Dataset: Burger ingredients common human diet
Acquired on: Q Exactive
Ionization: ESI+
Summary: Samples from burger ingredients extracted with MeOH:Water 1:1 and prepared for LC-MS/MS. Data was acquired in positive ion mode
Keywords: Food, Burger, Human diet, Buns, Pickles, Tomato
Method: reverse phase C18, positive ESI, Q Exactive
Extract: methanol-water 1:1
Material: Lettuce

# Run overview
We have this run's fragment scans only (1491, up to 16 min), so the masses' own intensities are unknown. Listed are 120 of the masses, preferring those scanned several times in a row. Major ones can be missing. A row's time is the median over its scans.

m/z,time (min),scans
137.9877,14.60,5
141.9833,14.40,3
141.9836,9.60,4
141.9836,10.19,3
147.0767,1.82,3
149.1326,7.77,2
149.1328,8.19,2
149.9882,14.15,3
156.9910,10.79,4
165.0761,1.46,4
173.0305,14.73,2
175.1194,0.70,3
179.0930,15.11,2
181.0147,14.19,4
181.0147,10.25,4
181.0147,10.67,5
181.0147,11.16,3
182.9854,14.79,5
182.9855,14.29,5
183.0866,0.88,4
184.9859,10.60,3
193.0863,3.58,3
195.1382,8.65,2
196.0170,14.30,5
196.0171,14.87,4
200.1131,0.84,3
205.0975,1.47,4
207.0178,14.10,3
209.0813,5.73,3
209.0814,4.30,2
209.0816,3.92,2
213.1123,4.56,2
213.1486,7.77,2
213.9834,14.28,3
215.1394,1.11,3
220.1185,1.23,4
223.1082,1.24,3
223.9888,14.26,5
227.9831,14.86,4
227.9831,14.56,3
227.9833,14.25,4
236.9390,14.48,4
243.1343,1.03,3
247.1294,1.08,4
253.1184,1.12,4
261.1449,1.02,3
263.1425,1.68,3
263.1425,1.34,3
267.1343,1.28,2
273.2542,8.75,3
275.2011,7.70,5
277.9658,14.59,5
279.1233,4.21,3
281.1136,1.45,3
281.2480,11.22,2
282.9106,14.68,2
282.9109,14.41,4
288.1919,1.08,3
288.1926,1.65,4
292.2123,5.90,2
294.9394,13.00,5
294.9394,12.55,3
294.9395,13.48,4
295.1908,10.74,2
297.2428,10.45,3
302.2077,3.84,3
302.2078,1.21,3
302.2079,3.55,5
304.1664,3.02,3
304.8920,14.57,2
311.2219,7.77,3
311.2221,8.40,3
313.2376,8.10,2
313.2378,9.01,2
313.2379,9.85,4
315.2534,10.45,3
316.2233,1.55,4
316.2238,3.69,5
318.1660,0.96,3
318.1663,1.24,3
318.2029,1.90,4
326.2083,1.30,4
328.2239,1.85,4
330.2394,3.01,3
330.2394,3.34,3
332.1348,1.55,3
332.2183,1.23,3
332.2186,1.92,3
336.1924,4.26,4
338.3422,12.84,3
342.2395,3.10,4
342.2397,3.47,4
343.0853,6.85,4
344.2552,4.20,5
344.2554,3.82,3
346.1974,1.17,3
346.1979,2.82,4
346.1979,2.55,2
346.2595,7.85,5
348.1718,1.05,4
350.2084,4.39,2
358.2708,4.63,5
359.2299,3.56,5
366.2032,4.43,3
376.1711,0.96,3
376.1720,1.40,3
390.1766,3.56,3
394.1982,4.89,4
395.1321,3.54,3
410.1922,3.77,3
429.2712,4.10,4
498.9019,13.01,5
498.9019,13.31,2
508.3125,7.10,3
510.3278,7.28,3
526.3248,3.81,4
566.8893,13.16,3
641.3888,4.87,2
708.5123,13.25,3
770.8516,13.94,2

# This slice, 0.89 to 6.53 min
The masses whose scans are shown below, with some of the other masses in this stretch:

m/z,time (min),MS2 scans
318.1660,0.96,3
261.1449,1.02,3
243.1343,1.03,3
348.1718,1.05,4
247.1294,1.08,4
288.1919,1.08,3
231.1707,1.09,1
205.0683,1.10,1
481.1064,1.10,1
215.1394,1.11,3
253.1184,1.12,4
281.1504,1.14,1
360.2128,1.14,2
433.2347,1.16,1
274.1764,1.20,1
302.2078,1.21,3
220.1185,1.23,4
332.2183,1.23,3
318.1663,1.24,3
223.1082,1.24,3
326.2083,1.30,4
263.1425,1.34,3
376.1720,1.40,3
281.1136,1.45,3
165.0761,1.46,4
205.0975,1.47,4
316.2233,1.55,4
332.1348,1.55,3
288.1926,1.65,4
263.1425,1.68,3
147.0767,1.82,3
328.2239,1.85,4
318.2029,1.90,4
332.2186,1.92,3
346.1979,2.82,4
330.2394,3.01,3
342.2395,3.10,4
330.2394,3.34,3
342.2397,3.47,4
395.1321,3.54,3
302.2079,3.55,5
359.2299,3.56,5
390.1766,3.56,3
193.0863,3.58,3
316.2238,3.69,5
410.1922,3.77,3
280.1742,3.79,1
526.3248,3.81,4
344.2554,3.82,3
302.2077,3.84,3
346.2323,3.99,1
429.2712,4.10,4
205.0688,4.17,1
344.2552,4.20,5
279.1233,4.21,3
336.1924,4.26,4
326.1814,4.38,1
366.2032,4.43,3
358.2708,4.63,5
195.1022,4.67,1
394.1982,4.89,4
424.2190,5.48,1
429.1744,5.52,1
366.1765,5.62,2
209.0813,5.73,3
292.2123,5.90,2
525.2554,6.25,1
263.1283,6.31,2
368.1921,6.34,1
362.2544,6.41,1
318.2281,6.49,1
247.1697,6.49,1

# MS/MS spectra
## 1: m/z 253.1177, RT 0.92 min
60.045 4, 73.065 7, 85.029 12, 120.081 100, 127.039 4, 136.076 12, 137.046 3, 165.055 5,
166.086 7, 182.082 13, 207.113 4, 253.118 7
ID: Tentative composition C12H17N2O4+. This scan alone may not settle the call.
Chance of each structure for C12H16N2O4 [M+H]+: 38% H-Phe-Ser-OH, NC(Cc1ccccc1)C(=O)NC(CO)C(=O)O; 62% none of these

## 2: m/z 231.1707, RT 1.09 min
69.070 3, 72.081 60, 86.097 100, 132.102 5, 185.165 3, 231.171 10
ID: [M+H]+ of C11H22N2O3; a weak lead is ValylIsoleucine, CCC(C)C(NC(=O)C(N)C(C)C)C(=O)O or something close to it. Likely class: Carboxylic acids and derivatives.

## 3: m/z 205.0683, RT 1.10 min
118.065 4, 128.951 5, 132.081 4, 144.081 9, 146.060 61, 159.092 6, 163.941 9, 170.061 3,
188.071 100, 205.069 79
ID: Tentative composition C6H14NaO6+. Some main peaks are unassigned, so the spectrum may be mixed.

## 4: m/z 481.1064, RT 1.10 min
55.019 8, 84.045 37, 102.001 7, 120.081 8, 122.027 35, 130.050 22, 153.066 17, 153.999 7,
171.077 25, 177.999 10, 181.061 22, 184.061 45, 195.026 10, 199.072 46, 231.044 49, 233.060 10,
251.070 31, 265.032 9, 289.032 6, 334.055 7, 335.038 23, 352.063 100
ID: Tentative composition C16H25N4O9S2+. This scan alone may not settle the call.

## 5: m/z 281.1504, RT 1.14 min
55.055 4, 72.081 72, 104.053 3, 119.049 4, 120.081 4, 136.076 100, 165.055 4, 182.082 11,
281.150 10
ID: Fragment formulas: 136.076 C8H10NO+, 72.081 C4H10N+. [M+H]+ of C14H20N2O4; a weak lead is Val-Tyr, CC(C)C(N)C(=O)NC(Cc1ccc(O)cc1)C(=O)O or something close to it. Likely class: Carboxylic acids and derivatives.
Chance of each structure for C14H20N2O4 [M+H]+: 22% Val-Tyr, CC(C)C(N)C(=O)NC(Cc1ccc(O)cc1)C(=O)O; 5% Tyrosyl-Valine, CC(C)C(NC(=O)C(N)Cc1ccc(O)cc1)C(=O)O; 73% none of these

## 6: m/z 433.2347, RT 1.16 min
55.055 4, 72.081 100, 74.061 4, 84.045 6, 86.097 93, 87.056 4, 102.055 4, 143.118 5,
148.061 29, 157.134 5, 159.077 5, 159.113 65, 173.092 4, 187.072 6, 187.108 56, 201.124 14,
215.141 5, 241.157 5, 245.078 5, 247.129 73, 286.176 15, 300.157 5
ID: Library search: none. Ranked ion formulas (unconfirmed): C23H33N2O6+ 0.25. By mass alone: 159.113 C7H15N2O2+, 148.061 C5H10NO4+, 86.097 C5H12N+, 84.045 C4H6NO+, 72.081 C4H10N+.

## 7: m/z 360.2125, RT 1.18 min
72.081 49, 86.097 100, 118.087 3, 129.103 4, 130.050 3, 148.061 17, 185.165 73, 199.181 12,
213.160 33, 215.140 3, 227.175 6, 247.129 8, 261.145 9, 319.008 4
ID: C16H30N3O6+; most likely C16H29N3O6 as [M+H]+. No structure assigned.
Chance of each structure for C16H29N3O6 [M+H]+: 18% Leu-Val-Glu, CC(C)CC(N)C(=O)NC(C(=O)NC(CCC(=O)O)C(=O)O)C(C)C; 9% Ile-Val-Glu, CCC(C)C(N)C(=O)NC(C(=O)NC(CCC(=O)O)C(=O)O)C(C)C; 4% Val-Leu-Glu, CC(C)CC(NC(=O)C(N)C(C)C)C(=O)NC(CCC(=O)O)C(=O)O; 69% none of these

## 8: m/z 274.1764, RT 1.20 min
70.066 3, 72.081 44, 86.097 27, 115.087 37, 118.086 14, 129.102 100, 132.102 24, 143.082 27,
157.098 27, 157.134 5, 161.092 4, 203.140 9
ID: C12H24N3O4+; most likely C12H23N3O4 as [M+H]+. No structure assigned. This scan alone may not settle the call.

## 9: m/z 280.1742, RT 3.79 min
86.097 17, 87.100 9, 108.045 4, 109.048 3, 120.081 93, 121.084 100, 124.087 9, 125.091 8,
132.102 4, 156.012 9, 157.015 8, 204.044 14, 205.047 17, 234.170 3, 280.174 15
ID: Composition C15H23N2O3+; not identified further. What was isolated is the M+1 isotope of that ion.

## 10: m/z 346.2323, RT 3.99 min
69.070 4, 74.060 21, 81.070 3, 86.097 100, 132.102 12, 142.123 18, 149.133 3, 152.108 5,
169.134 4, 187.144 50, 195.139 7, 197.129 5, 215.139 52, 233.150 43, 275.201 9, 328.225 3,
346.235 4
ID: C16H32N3O5+; most likely C16H31N3O5 as [M+H]+. No structure assigned. Likely class: Polypeptides.
Chance of each structure for C16H31N3O5 [M+H]+: 13% Thr-Ile-Ile, CCC(C)C(NC(=O)C(NC(=O)C(N)C(C)O)C(C)CC)C(=O)O; 7% Thr-Ile-Leu, CCC(C)C(NC(=O)C(N)C(C)O)C(=O)NC(CC(C)C)C(=O)O; 5% Thr-Leu-Ile, CCC(C)C(NC(=O)C(CC(C)C)NC(=O)C(N)C(C)O)C(=O)O; 75% none of these

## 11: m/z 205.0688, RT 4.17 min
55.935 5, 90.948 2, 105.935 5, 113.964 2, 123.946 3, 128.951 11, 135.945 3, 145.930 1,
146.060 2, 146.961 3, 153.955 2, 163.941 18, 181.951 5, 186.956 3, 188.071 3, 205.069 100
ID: Tentative composition C6H14NaO6+.

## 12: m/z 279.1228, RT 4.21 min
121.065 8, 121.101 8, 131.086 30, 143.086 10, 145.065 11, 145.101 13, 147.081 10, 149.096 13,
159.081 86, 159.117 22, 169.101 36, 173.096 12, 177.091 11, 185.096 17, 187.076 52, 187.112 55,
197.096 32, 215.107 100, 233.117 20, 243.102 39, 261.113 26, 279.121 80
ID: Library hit: 11-B,13-Dihydro-lactucin; C15H18O5; [M+H]+; CC1=C2C(=O)C=C(CO)C2C2OC(=O)C(C)C2C(O)C1.

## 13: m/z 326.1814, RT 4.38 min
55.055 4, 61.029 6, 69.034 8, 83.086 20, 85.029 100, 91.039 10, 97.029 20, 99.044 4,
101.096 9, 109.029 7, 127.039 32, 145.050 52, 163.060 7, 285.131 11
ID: Fragment formulas: 145.050 C6H9O4+, 85.029 C4H5O2+. C13H28NO8+; most likely C13H24O8 as [M+NH4]+. No structure assigned. Likely class: Fatty Acyls.

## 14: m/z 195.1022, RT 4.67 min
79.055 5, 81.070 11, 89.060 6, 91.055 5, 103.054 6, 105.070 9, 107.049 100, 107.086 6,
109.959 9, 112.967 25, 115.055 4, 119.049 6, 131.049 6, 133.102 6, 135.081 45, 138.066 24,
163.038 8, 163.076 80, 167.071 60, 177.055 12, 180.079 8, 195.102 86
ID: Composition C11H15O3+; not identified further.
Chance of each structure for C11H14O3 [M+H]+: 15% 2,6-Dimethoxy-4-(1-propenyl)phenol, CC=Cc1cc(OC)c(O)c(OC)c1; 85% none of these

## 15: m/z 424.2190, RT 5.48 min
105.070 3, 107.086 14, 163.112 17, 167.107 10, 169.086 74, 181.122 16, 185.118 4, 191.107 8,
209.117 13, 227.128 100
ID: C18H34NO10+; most likely C18H30O10 as [M+NH4]+. No structure assigned.

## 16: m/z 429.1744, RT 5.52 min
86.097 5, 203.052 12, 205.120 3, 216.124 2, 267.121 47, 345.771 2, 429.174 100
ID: Elutes with scan 15, and the two masses fit one molecule, C18H30O10, as [M+NH4]+ there and [M+Na]+ here. Going by this scan only: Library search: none. No confident formula. Precursor loses C6H10O5 to 267.121. By mass alone: 86.097 C5H12N+.

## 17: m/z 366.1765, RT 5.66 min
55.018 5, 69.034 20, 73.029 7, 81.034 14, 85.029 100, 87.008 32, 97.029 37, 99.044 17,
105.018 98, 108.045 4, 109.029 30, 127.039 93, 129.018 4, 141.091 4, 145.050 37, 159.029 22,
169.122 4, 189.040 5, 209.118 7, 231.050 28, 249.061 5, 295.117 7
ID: Peaks explained: 105.018 C3H5O4+, 85.029 C4H5O2+. C15H28NO9+; most likely C15H24O9 as [M+NH4]+. No structure assigned.
Chance of each structure for C15H24O9 [M+NH4]+: 43% CCC=CCCOC1OC(COC(=O)CC(=O)O)C(O)C(O)C1O; 57% none of these

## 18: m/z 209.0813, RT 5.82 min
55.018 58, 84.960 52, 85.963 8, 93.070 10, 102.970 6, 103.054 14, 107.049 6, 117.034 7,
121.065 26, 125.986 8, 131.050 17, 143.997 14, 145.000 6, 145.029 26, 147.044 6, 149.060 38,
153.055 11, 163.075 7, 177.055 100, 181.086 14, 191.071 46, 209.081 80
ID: Fragments: 191.071 C11H11O3+, 177.055 C10H9O3+, 55.018 C3H3O+. [M+H]+ of C11H12O4; probably Sinapaldehyde, COc1cc(C=CC=O)cc(OC)c1O or a near isomer.
Chance of each structure for C11H12O4 [M+H]+: 27% Sinapaldehyde, COc1cc(C=CC=O)cc(OC)c1O; 8% COc1cc(C2(C=O)CC2)cc(O)c1O; 65% none of these

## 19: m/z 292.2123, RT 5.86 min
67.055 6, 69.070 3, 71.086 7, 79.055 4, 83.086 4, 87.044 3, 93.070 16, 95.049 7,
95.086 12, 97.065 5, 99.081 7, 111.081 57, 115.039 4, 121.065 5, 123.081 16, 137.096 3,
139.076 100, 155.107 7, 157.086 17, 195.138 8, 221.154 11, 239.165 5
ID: C14H30NO5+; most likely C14H26O5 as [M+NH4]+. No structure assigned.
Chance of each structure for C14H26O5 [M+NH4]+: 15% CCCCCC(O)C1CC(O)C(CCCC(=O)O)O1; 85% none of these

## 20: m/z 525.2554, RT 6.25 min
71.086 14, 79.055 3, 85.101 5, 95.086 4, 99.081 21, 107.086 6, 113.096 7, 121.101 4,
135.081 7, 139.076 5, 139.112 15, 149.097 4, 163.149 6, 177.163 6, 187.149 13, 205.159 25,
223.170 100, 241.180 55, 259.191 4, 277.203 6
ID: Composition C23H41O13+; not identified further.

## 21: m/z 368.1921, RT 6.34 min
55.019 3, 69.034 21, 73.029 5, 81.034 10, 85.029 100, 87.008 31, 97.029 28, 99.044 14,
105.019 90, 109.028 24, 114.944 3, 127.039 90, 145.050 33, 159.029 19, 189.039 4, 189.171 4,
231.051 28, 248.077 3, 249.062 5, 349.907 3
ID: C15H30NO9+; most likely C15H26O9 as [M+NH4]+. No structure assigned. Likely class: Fatty Acyls.
Chance of each structure for C15H26O9 [M+NH4]+: 18% CCCCCCOC1OC(COC(=O)CC(=O)O)C(O)C(O)C1O (in silico); 82% none of these

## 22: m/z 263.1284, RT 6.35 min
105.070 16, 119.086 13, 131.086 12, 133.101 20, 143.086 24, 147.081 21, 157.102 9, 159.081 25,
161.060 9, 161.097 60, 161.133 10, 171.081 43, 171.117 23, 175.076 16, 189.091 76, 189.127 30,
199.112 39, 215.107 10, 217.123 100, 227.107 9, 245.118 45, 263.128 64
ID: C15H19O4+; most likely C15H18O4 as [M+H]+. No structure assigned. Likely class: Prenol lipids.

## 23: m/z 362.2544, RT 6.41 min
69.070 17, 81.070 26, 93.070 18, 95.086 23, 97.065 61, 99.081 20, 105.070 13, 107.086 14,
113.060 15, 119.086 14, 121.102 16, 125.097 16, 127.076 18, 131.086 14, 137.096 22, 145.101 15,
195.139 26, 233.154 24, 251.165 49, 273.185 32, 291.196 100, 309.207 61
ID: Composition C18H36NO6+; not identified further.

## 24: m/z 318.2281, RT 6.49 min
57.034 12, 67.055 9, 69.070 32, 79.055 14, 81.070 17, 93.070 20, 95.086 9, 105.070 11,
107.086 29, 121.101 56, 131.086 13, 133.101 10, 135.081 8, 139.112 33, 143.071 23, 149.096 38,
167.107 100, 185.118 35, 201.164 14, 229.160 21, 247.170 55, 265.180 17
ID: Composition C16H32NO5+; not identified further.

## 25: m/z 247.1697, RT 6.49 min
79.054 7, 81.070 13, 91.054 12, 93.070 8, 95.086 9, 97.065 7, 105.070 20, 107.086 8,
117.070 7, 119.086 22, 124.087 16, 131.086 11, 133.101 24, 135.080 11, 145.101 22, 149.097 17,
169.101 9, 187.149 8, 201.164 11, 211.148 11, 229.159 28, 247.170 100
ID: Composition C16H23O2+; not identified further.

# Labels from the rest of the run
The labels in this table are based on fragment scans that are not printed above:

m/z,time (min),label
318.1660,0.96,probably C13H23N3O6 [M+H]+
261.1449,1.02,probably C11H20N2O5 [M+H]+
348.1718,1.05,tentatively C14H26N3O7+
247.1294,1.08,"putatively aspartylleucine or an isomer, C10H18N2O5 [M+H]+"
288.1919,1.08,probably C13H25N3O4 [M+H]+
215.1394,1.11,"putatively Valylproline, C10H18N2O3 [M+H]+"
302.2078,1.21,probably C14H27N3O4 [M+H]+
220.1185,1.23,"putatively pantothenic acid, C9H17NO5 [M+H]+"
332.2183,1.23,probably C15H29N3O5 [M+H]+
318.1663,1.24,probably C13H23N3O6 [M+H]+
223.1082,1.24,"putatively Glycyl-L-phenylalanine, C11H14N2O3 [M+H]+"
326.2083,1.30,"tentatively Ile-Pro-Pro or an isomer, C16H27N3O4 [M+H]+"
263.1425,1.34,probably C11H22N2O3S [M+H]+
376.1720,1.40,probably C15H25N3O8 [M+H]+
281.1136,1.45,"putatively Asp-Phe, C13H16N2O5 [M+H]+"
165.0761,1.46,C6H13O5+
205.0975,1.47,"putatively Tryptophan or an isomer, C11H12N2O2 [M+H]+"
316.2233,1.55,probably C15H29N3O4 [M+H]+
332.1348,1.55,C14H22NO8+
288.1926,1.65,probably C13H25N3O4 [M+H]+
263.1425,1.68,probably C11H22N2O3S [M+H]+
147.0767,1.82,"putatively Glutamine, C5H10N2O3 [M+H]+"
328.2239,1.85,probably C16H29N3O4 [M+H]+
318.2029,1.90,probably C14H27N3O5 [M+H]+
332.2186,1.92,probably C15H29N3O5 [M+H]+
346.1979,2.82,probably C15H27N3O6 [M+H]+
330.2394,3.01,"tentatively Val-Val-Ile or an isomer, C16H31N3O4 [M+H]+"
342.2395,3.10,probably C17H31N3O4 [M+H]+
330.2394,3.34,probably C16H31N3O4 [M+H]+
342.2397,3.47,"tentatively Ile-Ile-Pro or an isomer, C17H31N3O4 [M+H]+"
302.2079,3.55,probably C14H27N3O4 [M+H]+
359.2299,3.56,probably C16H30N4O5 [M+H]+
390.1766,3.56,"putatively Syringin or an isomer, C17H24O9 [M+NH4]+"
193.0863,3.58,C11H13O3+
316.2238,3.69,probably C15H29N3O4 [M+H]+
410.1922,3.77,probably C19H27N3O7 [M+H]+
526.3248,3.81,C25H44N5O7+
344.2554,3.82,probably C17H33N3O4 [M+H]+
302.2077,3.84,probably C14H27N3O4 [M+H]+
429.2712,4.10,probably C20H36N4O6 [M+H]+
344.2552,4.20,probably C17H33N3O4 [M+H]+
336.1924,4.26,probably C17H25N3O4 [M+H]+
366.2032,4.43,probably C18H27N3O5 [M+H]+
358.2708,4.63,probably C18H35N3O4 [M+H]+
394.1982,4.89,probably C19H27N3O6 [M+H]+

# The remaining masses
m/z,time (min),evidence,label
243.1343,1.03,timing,probably [M+H-H2O]+ of the molecule that gives 261.1449 (C11H20N2O5)
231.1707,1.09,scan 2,"tentatively ValylIsoleucine or an isomer, C11H22N2O3 [M+H]+"
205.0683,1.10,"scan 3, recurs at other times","tentatively C6H14NaO6+ (the spectrum may be mixed) (perhaps background, or a peak's tail)"
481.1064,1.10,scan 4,tentatively C16H25N4O9S2+
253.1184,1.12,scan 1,tentatively C12H17N2O4+
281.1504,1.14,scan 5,"tentatively Val-Tyr or an isomer, C14H20N2O4 [M+H]+"
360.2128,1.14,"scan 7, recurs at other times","probably C16H29N3O6 [M+H]+ (perhaps background, or a peak's tail)"
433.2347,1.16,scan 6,not assigned
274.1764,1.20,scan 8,probably C12H23N3O4 [M+H]+
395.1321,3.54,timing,probably [M+Na]+ of the molecule that gives 390.1766 (putatively Syringin or an isomer)
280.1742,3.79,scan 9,perhaps an isotope peak of C15H23N2O3+
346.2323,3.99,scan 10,probably C16H31N3O5 [M+H]+
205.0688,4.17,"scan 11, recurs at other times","tentatively C6H14NaO6+ (perhaps background, or a peak's tail)"
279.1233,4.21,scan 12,"putatively 11-B,13-Dihydro-lactucin, C15H18O5 [M+H]+"
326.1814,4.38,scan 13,probably C13H24O8 [M+NH4]+
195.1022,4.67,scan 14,C11H15O3+
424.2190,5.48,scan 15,probably C18H30O10 [M+NH4]+
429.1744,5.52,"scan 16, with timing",probably [M+Na]+ of the molecule that gives 424.2190 (C18H30O10)
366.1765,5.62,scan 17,probably C15H24O9 [M+NH4]+
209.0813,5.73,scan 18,"likely Sinapaldehyde or an isomer, C11H12O4 [M+H]+"
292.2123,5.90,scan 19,probably C14H26O5 [M+NH4]+
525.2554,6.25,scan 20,C23H41O13+
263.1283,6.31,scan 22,probably C15H18O4 [M+H]+
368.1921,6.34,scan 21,probably C15H26O9 [M+NH4]+
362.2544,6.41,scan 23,C18H36NO6+
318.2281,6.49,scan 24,C16H32NO5+
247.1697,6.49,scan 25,C16H23O2+

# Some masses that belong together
- At 1.02 min, 2 masses probably come from one molecule, C11H20N2O5: 261.1449 [M+H]+ and 243.1343 [M+H-H2O]+.
- At 3.56 min, 2 masses probably come from one molecule, putatively Syringin or an isomer (C17H24O9): 390.1766 [M+NH4]+ and 395.1321 [M+Na]+.
- At 5.48 min, 2 masses probably come from one molecule, C18H30O10: 424.2190 [M+NH4]+ and 429.1744 [M+Na]+.